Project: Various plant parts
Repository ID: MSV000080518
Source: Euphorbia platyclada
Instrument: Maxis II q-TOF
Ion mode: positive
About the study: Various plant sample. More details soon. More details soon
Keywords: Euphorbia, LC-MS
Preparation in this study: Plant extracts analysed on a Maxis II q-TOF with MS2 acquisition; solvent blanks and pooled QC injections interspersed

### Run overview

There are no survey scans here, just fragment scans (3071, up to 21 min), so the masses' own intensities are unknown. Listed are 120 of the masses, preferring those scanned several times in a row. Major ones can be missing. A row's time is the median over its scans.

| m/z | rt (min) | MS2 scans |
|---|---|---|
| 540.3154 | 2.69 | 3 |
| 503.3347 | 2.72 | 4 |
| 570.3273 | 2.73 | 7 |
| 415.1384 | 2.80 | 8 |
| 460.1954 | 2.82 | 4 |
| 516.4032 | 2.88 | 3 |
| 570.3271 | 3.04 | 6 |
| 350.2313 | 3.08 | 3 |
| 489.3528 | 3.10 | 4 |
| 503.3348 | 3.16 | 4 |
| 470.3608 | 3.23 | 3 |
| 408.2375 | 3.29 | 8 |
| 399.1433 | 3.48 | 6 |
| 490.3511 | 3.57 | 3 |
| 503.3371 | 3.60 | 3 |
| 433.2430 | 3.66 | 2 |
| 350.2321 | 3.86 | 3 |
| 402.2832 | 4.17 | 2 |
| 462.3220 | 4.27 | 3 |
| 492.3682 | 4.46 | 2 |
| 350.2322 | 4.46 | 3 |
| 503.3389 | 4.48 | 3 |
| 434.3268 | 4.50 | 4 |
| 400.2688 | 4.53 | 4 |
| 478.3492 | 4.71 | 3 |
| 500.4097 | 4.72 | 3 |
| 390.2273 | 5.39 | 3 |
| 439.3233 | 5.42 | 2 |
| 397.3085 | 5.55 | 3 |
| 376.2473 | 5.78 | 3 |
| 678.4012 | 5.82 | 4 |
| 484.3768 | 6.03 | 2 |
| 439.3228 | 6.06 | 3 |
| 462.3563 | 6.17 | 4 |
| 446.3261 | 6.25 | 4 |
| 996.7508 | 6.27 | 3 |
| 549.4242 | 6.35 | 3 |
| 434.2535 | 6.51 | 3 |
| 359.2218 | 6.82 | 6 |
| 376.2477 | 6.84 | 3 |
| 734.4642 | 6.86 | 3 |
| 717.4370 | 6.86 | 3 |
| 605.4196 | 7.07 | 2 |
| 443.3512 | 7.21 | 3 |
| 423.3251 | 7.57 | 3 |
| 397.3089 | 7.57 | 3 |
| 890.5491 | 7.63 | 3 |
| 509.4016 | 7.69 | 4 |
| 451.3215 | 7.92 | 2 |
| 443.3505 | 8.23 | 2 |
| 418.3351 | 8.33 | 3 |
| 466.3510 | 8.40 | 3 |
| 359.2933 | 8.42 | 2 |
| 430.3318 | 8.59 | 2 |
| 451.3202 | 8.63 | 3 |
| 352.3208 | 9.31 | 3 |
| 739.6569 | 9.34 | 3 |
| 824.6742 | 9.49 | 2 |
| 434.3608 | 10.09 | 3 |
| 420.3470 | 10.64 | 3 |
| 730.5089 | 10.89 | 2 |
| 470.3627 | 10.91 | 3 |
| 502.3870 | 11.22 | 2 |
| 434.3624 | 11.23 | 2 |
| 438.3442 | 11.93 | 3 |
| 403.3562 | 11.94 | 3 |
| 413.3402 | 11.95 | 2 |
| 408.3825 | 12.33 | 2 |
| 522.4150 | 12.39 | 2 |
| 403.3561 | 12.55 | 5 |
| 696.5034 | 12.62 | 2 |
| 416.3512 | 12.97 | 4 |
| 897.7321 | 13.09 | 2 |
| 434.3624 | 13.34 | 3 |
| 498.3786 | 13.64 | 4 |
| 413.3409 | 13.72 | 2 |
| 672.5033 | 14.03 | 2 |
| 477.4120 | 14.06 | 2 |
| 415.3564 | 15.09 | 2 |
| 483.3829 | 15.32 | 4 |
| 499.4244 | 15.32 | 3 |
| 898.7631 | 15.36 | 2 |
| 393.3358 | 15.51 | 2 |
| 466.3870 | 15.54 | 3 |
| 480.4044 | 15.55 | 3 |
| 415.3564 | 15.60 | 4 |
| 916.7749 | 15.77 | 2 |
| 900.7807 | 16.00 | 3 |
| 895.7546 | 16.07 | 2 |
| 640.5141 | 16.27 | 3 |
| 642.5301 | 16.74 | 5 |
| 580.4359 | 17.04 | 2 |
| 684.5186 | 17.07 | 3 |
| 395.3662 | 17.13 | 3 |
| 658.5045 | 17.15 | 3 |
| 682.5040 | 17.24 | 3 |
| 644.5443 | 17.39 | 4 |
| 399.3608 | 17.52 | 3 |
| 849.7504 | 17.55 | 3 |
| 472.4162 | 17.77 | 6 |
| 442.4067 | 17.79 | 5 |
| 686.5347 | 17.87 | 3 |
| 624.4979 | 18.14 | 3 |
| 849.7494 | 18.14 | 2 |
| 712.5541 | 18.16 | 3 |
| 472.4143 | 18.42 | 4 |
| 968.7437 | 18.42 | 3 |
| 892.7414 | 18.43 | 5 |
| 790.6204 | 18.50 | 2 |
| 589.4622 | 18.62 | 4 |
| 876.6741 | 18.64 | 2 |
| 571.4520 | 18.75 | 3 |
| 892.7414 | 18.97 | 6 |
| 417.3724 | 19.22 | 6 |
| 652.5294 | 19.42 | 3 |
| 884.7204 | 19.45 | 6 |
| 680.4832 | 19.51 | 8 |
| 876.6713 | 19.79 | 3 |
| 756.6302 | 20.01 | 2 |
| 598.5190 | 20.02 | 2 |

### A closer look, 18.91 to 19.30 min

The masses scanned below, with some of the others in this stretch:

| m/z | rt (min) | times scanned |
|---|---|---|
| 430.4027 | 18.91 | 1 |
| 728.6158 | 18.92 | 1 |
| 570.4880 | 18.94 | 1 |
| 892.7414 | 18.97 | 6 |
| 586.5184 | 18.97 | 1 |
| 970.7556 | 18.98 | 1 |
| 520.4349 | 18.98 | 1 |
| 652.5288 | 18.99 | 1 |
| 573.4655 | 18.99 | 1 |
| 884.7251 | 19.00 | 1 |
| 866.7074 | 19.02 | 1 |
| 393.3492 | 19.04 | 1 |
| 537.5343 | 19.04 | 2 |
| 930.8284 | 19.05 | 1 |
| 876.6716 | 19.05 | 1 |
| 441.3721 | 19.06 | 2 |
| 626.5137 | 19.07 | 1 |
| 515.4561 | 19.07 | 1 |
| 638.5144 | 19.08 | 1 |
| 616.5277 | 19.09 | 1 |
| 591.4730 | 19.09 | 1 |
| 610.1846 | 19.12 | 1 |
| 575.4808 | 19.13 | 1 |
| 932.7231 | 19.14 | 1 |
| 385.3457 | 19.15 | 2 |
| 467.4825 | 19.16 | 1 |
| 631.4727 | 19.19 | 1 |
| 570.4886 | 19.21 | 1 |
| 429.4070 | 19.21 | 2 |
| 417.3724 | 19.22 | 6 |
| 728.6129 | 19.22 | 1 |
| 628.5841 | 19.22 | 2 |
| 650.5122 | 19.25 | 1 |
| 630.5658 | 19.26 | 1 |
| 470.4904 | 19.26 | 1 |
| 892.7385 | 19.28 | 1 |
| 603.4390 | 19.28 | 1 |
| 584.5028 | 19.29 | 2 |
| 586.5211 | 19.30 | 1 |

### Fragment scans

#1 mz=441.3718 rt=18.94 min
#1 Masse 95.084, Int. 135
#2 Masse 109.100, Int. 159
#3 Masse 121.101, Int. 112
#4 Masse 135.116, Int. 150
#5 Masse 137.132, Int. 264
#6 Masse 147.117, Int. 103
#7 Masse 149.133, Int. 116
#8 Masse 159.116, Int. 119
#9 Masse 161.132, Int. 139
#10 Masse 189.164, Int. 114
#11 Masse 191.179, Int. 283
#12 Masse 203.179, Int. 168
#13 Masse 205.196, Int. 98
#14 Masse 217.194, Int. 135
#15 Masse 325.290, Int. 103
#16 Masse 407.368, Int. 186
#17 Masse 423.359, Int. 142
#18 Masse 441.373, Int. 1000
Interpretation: Composition C30H49O2+; not identified further. Estimated probability 1.00.
Fragment ions:
- 95.084 C7H11+
- 109.100 C8H13+
- 135.116 C10H15+
- 147.117 C11H15+
- 159.116 C12H15+
- 325.290 C24H37+
- 423.359 C30H47O+
- 441.373 C30H49O2+ (precursor)

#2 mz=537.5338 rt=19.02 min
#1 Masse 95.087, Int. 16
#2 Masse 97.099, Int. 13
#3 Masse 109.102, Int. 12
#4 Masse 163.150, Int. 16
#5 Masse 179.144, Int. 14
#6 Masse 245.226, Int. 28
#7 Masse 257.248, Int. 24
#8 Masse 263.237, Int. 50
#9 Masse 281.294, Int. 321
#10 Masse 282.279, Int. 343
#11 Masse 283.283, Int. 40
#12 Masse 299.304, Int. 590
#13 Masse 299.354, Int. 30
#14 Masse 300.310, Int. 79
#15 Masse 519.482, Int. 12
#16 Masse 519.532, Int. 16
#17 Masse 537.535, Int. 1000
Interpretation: [M+H]+ of C34H68N2O2; a weak lead is N-[2-(hexadecanoylamino)ethyl]hexadecanamide, CCCCCCCCCCCCCCCC(=O)NCCNC(=O)CCCCCCCCCCCCCCC or something close to it. Estimated probability 0.64. Likely class: Fatty Acyls.
Fragment ions:
- 245.226 C18H29+
- 257.248 C16H33O2+
- 263.237 C18H31O+
- 281.294 C18H37N2+
- 282.279 C18H36NO+
- 299.304 C18H39N2O+
- 537.535 C34H69N2O2+ (precursor)

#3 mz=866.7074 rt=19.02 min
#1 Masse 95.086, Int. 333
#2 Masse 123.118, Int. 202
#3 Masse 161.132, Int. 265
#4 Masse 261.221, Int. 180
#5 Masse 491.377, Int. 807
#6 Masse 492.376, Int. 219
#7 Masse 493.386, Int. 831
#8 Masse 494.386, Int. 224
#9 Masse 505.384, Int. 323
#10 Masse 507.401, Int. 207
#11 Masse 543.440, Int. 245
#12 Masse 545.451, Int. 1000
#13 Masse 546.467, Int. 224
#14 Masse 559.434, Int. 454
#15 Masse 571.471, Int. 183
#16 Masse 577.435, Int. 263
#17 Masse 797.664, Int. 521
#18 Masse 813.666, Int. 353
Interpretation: By mass alone: 123.118 C9H15+, 95.086 C7H11+.

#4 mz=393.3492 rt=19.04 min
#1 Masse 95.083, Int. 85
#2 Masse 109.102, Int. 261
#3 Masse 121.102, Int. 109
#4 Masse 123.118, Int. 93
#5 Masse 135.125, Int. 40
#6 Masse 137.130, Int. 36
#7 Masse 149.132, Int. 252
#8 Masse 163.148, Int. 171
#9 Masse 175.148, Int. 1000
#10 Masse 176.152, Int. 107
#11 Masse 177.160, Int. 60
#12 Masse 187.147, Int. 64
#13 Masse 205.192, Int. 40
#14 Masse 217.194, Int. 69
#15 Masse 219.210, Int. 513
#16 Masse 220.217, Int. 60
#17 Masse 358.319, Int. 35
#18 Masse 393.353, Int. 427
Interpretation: Tentative composition C29H45+. This scan alone may not settle the call. Estimated probability 0.72.
Fragment ions:
- 109.102 C8H13+
- 123.118 C9H15+
- 163.148 C12H19+
- 175.148 C13H19+
- 187.147 C14H19+
- 219.210 C16H27+
- 393.353 C29H45+ (precursor)

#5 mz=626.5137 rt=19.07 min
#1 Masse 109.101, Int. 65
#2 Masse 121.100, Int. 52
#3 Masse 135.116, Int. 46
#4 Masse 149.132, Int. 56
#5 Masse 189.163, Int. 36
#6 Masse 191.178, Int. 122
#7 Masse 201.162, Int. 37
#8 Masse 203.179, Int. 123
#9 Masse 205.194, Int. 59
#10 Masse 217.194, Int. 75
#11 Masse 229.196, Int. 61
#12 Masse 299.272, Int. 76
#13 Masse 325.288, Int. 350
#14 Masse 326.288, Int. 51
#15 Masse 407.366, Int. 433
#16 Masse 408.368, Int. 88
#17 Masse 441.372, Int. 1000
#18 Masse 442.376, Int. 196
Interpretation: Ion C40H68NO4+, likely [M+NH4]+ of C40H64O4; structure open. Estimated probability 0.90.
Fragment ions:
- 109.101 C8H13+
- 135.116 C10H15+
- 229.196 C17H25+
- 299.272 C22H35+
- 325.288 C24H37+
- 407.366 C30H47+
- 441.372 C30H49O2+

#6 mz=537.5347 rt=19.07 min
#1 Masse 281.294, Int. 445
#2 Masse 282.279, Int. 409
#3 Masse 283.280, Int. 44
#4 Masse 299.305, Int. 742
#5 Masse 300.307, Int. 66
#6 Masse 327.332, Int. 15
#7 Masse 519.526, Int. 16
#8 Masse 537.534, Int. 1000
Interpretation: [M+H]+ of C34H68N2O2; a weak lead is N-[2-(hexadecanoylamino)ethyl]hexadecanamide, CCCCCCCCCCCCCCCC(=O)NCCNC(=O)CCCCCCCCCCCCCCC or something close to it. Estimated probability 0.66.
Fragment ions:
- 281.294 C18H37N2+
- 282.279 C18H36NO+
- 299.305 C18H39N2O+
- 537.534 C34H69N2O2+ (precursor)

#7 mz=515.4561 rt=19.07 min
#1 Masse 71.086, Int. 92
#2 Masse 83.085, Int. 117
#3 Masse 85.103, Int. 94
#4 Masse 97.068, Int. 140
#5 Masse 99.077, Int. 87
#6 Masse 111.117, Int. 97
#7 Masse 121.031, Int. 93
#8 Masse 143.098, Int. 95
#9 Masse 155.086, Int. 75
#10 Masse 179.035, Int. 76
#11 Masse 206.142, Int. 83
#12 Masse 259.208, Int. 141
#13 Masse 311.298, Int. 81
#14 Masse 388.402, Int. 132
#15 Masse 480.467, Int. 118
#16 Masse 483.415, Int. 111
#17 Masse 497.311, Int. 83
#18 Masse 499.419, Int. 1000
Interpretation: Tentative formulas, best first: C33H59N2O2+ 0.37. By mass alone: 111.117 C8H15+, 85.103 C6H13+, 83.085 C6H11+, 71.086 C5H11+.

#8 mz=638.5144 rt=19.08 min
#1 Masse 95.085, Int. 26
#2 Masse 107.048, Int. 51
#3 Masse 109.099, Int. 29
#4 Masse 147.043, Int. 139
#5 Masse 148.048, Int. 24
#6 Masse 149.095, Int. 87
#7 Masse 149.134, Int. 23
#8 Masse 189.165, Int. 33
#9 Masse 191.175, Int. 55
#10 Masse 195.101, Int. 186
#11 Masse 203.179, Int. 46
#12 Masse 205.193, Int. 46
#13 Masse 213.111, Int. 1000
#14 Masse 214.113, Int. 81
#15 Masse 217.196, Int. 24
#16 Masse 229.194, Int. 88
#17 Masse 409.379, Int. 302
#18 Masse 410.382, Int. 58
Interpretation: Ion C41H68NO4+, likely [M+NH4]+ of C41H64O4; structure open. Estimated probability 0.94. Likely class: Prenol lipids.
Fragment ions:
- 107.048 C7H7O+
- 147.043 C9H7O2+
- 149.095 C10H13O+
- 195.101 C11H15O3+
- 213.111 C11H17O4+
- 229.194 C17H25+
- 409.379 C30H49+

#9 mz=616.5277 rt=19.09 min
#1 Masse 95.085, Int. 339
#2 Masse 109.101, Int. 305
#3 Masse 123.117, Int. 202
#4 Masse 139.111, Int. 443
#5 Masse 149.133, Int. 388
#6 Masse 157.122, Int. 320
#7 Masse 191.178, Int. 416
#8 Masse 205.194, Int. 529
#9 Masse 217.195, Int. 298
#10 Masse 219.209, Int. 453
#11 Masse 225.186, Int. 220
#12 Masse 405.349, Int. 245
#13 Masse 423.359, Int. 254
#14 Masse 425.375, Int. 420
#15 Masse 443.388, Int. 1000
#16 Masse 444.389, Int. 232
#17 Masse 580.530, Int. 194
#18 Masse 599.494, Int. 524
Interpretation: Unknown.

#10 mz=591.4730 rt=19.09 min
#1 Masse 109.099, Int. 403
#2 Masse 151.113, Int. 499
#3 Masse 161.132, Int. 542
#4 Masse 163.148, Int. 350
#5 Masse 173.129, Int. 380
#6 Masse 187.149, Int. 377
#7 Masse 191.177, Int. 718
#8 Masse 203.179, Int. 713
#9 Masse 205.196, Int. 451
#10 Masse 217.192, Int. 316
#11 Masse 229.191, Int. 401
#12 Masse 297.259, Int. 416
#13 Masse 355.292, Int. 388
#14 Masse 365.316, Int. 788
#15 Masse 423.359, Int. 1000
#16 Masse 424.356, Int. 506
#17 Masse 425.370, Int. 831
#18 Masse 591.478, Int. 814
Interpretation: Tentative composition C40H63O3+. This scan alone may not settle the call. Estimated probability 0.76.
Fragment ions:
- 109.099 C8H13+
- 151.113 C10H15O+
- 163.148 C12H19+
- 187.149 C14H19+
- 297.259 C22H33+
- 365.316 C27H41+
- 423.359 C30H47O+
- 591.478 C40H63O3+ (precursor)

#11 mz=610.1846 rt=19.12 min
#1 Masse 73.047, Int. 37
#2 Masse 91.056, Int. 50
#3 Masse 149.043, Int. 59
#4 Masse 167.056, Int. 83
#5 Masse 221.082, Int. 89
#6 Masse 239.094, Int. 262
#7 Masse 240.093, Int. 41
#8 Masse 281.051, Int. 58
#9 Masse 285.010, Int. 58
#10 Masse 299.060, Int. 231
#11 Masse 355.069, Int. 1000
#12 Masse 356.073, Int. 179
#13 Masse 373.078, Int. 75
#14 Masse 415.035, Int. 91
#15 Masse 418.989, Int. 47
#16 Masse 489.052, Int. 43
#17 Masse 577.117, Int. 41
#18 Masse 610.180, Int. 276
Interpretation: Likely siloxane background ion. Estimated probability 0.95.

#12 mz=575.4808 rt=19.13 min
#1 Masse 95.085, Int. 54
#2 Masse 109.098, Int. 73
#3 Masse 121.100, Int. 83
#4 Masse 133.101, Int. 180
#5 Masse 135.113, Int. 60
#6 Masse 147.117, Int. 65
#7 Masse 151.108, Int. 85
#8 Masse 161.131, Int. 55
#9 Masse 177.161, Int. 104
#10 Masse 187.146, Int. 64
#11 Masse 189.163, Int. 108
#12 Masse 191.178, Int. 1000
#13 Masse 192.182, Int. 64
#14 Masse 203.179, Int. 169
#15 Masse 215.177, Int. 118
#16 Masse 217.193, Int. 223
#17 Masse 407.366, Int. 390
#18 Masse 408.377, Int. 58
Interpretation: Tentative composition C40H63O2+. Estimated probability 0.76.
Fragment ions:
- 95.085 C7H11+
- 147.117 C11H15+
- 187.146 C14H19+
- 215.177 C16H23+
- 407.366 C30H47+

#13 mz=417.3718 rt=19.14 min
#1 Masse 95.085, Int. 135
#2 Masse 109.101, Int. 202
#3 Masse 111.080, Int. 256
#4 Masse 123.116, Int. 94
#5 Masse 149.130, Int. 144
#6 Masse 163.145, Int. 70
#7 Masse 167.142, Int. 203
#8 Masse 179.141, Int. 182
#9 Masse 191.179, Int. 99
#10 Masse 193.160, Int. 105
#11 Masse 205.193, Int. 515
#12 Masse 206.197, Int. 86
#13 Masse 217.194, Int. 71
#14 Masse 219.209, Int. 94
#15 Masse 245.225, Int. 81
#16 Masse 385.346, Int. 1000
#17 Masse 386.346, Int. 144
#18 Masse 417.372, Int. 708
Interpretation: Ion C28H49O2+, likely [M+H]+ of C28H48O2; structure open. Estimated probability 0.80.
Fragment ions:
- 95.085 C7H11+
- 109.101 C8H13+
- 111.080 C7H11O+
- 123.116 C9H15+
- 167.142 C11H19O+
- 179.141 C12H19O+
- 193.160 C13H21O+
- 219.209 C16H27+
- 245.225 C18H29+
- 385.346 C27H45O+
- 417.372 C28H49O2+ (precursor)

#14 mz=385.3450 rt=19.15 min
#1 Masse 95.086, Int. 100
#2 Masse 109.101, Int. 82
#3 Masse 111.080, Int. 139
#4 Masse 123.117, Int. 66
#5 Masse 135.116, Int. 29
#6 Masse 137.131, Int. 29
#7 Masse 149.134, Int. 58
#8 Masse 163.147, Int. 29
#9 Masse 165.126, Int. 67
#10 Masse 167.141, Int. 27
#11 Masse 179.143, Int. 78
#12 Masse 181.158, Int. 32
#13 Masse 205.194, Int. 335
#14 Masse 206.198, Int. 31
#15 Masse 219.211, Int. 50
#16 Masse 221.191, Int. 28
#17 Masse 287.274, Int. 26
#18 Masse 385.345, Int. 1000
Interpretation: Ion C27H45O+, likely [M+H]+ of C27H44O; structure open. Estimated probability 0.71.
Fragment ions:
- 95.086 C7H11+
- 109.101 C8H13+
- 111.080 C7H11O+
- 123.117 C9H15+
- 135.116 C10H15+
- 163.147 C12H19+
- 165.126 C11H17O+
- 167.141 C11H19O+
- 179.143 C12H19O+
- 181.158 C12H21O+
- 219.211 C16H27+
- 221.191 C15H25O+
- 287.274 C21H35+
- 385.345 C27H45O+ (precursor)

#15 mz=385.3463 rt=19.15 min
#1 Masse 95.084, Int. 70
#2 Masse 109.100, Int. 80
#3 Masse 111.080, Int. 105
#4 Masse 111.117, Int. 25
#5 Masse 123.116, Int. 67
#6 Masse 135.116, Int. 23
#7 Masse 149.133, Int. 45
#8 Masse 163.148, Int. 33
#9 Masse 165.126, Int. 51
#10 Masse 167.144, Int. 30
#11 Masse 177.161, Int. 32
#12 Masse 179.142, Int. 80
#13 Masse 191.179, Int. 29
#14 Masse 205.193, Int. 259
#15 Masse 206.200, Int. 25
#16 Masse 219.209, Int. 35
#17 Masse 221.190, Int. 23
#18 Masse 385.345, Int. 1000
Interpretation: Ion C27H45O+, likely [M+H]+ of C27H44O; structure open. Estimated probability 0.71.
Fragment ions:
- 95.084 C7H11+
- 109.100 C8H13+
- 111.080 C7H11O+
- 111.117 C8H15+
- 123.116 C9H15+
- 135.116 C10H15+
- 163.148 C12H19+
- 165.126 C11H17O+
- 167.144 C11H19O+
- 179.142 C12H19O+
- 219.209 C16H27+
- 221.190 C15H25O+
- 385.345 C27H45O+ (precursor)

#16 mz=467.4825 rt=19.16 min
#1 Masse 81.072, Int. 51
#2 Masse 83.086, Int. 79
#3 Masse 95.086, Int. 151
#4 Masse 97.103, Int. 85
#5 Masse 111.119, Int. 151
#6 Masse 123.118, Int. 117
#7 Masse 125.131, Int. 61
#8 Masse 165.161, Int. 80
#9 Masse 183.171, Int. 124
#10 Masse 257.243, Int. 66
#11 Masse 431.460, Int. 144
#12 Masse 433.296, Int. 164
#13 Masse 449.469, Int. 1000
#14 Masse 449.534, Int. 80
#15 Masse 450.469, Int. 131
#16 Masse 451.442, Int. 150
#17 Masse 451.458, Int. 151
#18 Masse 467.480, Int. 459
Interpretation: Tentative composition C31H63O2+. Estimated probability 0.80.
Chance of each structure for C31H62O2 [M+H]+:
- 0.06 23-hydroxy-2-methyltriacontan-8-one, CCCCCCCC(O)CCCCCCCCCCCCCCC(=O)CCCCCC(C)C
- 0.04 11-hydroxyhentriacontan-16-one, CCCCCCCCCCCCCCCC(=O)CCCCC(O)CCCCCCCCCC
- 0.90 other
Fragment ions:
- 83.086 C6H11+
- 95.086 C7H11+
- 97.103 C7H13+
- 123.118 C9H15+
- 125.131 C9H17+
- 431.460 C31H59+
- 449.469 C31H61O+
- 467.480 C31H63O2+ (precursor)

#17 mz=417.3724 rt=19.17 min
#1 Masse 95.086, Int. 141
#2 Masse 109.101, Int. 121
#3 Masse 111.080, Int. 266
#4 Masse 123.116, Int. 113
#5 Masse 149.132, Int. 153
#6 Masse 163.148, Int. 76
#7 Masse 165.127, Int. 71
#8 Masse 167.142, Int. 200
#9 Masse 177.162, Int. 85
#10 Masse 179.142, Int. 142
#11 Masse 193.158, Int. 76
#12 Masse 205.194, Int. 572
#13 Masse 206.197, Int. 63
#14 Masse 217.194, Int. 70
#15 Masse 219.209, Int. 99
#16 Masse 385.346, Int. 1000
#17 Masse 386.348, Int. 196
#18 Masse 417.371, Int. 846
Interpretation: Ion C28H49O2+, likely [M+H]+ of C28H48O2; structure open. Estimated probability 0.80.
Fragment ions:
- 95.086 C7H11+
- 109.101 C8H13+
- 111.080 C7H11O+
- 123.116 C9H15+
- 163.148 C12H19+
- 165.127 C11H17O+
- 167.142 C11H19O+
- 179.142 C12H19O+
- 193.158 C13H21O+
- 219.209 C16H27+
- 385.346 C27H45O+
- 417.371 C28H49O2+ (precursor)

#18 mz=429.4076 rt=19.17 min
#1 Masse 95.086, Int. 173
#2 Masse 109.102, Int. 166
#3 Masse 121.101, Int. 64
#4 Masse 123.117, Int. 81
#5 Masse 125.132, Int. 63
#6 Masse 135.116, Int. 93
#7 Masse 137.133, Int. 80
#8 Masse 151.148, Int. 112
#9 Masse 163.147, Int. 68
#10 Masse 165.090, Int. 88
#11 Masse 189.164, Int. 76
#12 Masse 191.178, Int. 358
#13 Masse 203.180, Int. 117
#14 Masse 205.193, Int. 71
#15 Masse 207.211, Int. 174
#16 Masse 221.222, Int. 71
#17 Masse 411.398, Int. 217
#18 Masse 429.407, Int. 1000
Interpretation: Ion C30H53O+, likely [M+H]+ of C30H52O; structure open. Estimated probability 0.96.
Fragment ions:
- 95.086 C7H11+
- 109.102 C8H13+
- 123.117 C9H15+
- 125.132 C9H17+
- 135.116 C10H15+
- 151.148 C11H19+
- 163.147 C12H19+
- 207.211 C15H27+
- 411.398 C30H51+
- 429.407 C30H53O+ (precursor)

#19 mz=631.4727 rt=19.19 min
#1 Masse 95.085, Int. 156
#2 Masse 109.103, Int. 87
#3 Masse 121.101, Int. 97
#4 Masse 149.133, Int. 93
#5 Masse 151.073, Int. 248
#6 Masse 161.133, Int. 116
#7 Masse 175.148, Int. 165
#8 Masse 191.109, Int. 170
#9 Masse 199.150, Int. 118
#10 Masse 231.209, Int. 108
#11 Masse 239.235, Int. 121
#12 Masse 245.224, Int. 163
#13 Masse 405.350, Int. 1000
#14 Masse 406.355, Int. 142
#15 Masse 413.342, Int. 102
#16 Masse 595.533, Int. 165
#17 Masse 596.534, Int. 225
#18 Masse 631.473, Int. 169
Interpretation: Unknown.

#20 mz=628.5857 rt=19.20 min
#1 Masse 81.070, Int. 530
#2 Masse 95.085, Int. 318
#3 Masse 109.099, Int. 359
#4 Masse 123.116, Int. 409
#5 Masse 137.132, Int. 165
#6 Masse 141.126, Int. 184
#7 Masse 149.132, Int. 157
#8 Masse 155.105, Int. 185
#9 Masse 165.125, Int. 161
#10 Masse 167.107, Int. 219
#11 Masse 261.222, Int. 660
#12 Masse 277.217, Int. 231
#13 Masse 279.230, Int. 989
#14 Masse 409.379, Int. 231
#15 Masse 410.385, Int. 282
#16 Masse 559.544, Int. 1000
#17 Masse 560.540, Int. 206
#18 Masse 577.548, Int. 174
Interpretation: Tentative formulas, best first: C38H78NO5+ 0.72. If right, neutral C38H74O5, [M+NH4]+. Assuming C38H78NO5+: peaks explained: 560.540 C37H70NO2+, 279.230 C18H31O2+, 277.217 C18H29O2+, 261.222 C18H29O+, 167.107 C10H15O2+, 155.105 C9H15O2+, 141.126 C9H17O+, 123.116 C9H15+, 109.099 C8H13+, 95.085 C7H11+, 81.070 C6H9+.

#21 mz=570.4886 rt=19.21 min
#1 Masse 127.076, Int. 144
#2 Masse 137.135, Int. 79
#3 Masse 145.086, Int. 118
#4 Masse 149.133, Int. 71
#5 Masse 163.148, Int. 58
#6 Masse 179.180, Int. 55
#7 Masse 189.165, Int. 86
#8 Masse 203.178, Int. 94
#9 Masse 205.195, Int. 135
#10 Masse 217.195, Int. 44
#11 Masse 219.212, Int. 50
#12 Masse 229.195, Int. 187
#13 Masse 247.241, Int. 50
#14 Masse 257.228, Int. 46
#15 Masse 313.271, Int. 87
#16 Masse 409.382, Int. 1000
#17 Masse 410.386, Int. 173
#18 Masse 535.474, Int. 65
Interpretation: Tentative composition C37H64NO3+. Estimated probability 0.53.
Fragment ions:
- 127.076 C7H11O2+
- 145.086 C7H13O3+
- 163.148 C12H19+
- 179.180 C13H23+
- 219.212 C16H27+
- 229.195 C17H25+
- 247.241 C18H31+
- 257.228 C19H29+
- 313.271 C19H37O3+
- 409.382 C30H49+

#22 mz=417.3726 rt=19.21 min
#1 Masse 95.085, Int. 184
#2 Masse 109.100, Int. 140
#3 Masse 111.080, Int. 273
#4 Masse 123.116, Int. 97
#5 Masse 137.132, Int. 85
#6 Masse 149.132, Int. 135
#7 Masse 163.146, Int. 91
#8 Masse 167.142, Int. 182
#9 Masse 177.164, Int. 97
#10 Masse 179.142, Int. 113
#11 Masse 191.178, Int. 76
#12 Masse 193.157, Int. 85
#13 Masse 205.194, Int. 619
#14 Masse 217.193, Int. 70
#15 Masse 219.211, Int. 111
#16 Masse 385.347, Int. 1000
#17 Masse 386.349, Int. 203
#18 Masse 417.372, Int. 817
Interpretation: Ion C28H49O2+, likely [M+H]+ of C28H48O2; structure open. Estimated probability 0.80.
Fragment ions:
- 95.085 C7H11+
- 109.100 C8H13+
- 111.080 C7H11O+
- 123.116 C9H15+
- 163.146 C12H19+
- 167.142 C11H19O+
- 179.142 C12H19O+
- 193.157 C13H21O+
- 219.211 C16H27+
- 385.347 C27H45O+
- 417.372 C28H49O2+ (precursor)

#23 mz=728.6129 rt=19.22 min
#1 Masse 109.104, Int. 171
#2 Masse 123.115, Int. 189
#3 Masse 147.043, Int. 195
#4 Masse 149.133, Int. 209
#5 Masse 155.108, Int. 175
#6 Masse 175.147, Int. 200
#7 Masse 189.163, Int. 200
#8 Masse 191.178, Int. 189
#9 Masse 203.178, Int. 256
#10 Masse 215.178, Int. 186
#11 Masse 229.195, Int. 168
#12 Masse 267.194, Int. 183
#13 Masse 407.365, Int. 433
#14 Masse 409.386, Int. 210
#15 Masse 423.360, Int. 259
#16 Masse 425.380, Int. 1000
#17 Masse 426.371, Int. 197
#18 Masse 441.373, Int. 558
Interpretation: Tentative composition C46H82NO5+. Estimated probability 0.72.
Fragment ions:
- 147.043 C9H7O2+
- 155.108 C9H15O2+
- 175.147 C13H19+
- 215.178 C16H23+
- 229.195 C17H25+
- 267.194 C16H27O3+
- 407.365 C30H47+
- 409.386 C30H49+
- 423.360 C30H47O+
- 425.380 C30H49O+
- 426.371 C29H48NO+
- 441.373 C30H49O2+

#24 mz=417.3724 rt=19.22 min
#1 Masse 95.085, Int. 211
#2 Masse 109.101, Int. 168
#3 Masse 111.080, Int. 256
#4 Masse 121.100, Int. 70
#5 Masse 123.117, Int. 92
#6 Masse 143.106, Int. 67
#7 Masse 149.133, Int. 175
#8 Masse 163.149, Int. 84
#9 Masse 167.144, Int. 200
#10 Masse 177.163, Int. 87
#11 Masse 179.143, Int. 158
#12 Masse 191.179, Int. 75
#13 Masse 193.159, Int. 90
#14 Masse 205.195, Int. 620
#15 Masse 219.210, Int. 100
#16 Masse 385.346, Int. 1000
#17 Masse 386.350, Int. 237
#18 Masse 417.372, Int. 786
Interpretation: Ion C28H49O2+, likely [M+H]+ of C28H48O2; structure open. Estimated probability 0.80.
Fragment ions:
- 95.085 C7H11+
- 109.101 C8H13+
- 111.080 C7H11O+
- 123.117 C9H15+
- 143.106 C8H15O2+
- 163.149 C12H19+
- 167.144 C11H19O+
- 179.143 C12H19O+
- 193.159 C13H21O+
- 219.210 C16H27+
- 385.346 C27H45O+
- 417.372 C28H49O2+ (precursor)

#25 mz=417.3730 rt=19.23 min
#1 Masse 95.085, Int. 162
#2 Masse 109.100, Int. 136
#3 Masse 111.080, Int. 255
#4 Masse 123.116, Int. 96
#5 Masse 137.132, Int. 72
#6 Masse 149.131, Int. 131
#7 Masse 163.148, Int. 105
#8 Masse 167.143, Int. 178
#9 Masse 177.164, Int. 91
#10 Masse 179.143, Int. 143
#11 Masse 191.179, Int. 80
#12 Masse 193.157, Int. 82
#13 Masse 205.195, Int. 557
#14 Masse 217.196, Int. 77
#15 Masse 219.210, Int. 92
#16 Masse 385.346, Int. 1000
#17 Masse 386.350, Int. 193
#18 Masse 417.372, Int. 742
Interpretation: Ion C28H49O2+, likely [M+H]+ of C28H48O2; structure open. Estimated probability 0.80.
Fragment ions:
- 95.085 C7H11+
- 109.100 C8H13+
- 111.080 C7H11O+
- 123.116 C9H15+
- 163.148 C12H19+
- 167.143 C11H19O+
- 179.143 C12H19O+
- 193.157 C13H21O+
- 219.210 C16H27+
- 385.346 C27H45O+
- 417.372 C28H49O2+ (precursor)

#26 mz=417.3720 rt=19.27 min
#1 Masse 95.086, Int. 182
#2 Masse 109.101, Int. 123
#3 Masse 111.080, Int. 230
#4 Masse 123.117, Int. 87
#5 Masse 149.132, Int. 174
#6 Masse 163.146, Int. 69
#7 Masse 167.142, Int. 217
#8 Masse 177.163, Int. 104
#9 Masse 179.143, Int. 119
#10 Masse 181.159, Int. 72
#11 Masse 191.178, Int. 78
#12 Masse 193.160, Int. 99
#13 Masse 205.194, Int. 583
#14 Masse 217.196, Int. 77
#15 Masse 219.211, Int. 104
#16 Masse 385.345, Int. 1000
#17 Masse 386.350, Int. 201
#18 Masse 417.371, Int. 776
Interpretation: Ion C28H49O2+, likely [M+H]+ of C28H48O2; structure open. Estimated probability 0.80.
Fragment ions:
- 95.086 C7H11+
- 109.101 C8H13+
- 111.080 C7H11O+
- 123.117 C9H15+
- 163.146 C12H19+
- 167.142 C11H19O+
- 179.143 C12H19O+
- 181.159 C12H21O+
- 193.160 C13H21O+
- 219.211 C16H27+
- 385.345 C27H45O+
- 417.371 C28H49O2+ (precursor)

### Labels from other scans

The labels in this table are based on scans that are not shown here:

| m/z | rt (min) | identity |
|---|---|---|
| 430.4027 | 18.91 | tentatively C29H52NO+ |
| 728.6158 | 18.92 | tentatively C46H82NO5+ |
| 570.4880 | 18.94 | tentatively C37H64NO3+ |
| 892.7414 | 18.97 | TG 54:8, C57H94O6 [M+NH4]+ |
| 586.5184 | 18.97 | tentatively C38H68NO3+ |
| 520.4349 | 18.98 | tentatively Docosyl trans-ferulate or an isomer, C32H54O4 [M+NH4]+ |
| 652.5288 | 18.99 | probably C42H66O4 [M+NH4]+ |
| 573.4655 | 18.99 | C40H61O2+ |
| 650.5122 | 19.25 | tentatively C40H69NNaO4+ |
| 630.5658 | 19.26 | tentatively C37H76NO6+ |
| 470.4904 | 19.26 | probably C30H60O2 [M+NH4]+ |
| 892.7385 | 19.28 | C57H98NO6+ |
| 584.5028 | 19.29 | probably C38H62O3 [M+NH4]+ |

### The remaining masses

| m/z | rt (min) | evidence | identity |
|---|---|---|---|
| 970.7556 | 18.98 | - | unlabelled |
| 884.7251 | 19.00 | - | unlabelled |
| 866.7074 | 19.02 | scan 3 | unlabelled |
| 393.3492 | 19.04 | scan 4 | tentatively C29H45+ |
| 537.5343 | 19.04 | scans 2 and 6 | tentatively N-[2-(hexadecanoylamino)ethyl]hexadecanamide or an isomer, C34H68N2O2 [M+H]+, usually a lab contaminant |
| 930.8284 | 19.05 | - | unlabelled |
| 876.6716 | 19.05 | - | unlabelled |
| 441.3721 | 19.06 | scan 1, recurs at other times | C30H49O2+ (perhaps background, or a peak's tail) |
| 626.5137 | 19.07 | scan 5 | probably C40H64O4 [M+NH4]+ |
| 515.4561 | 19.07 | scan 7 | unlabelled |
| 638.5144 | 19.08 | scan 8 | probably C41H64O4 [M+NH4]+ |
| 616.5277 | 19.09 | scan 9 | unlabelled |
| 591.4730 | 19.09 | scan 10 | tentatively C40H63O3+ |
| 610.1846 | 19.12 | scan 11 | probably a siloxane background ion |
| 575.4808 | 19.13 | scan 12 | tentatively C40H63O2+ |
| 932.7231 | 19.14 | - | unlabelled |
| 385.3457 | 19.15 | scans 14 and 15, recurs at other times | probably C27H44O [M+H]+ (perhaps background, or a peak's tail) |
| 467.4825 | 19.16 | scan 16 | tentatively C31H63O2+ |
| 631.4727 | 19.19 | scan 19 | unlabelled |
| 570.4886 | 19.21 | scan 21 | tentatively C37H64NO3+ |
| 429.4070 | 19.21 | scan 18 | probably C30H52O [M+H]+ |
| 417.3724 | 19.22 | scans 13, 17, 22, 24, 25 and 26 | probably C28H48O2 [M+H]+ |
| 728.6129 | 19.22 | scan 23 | tentatively C46H82NO5+ |
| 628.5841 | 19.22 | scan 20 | unlabelled |
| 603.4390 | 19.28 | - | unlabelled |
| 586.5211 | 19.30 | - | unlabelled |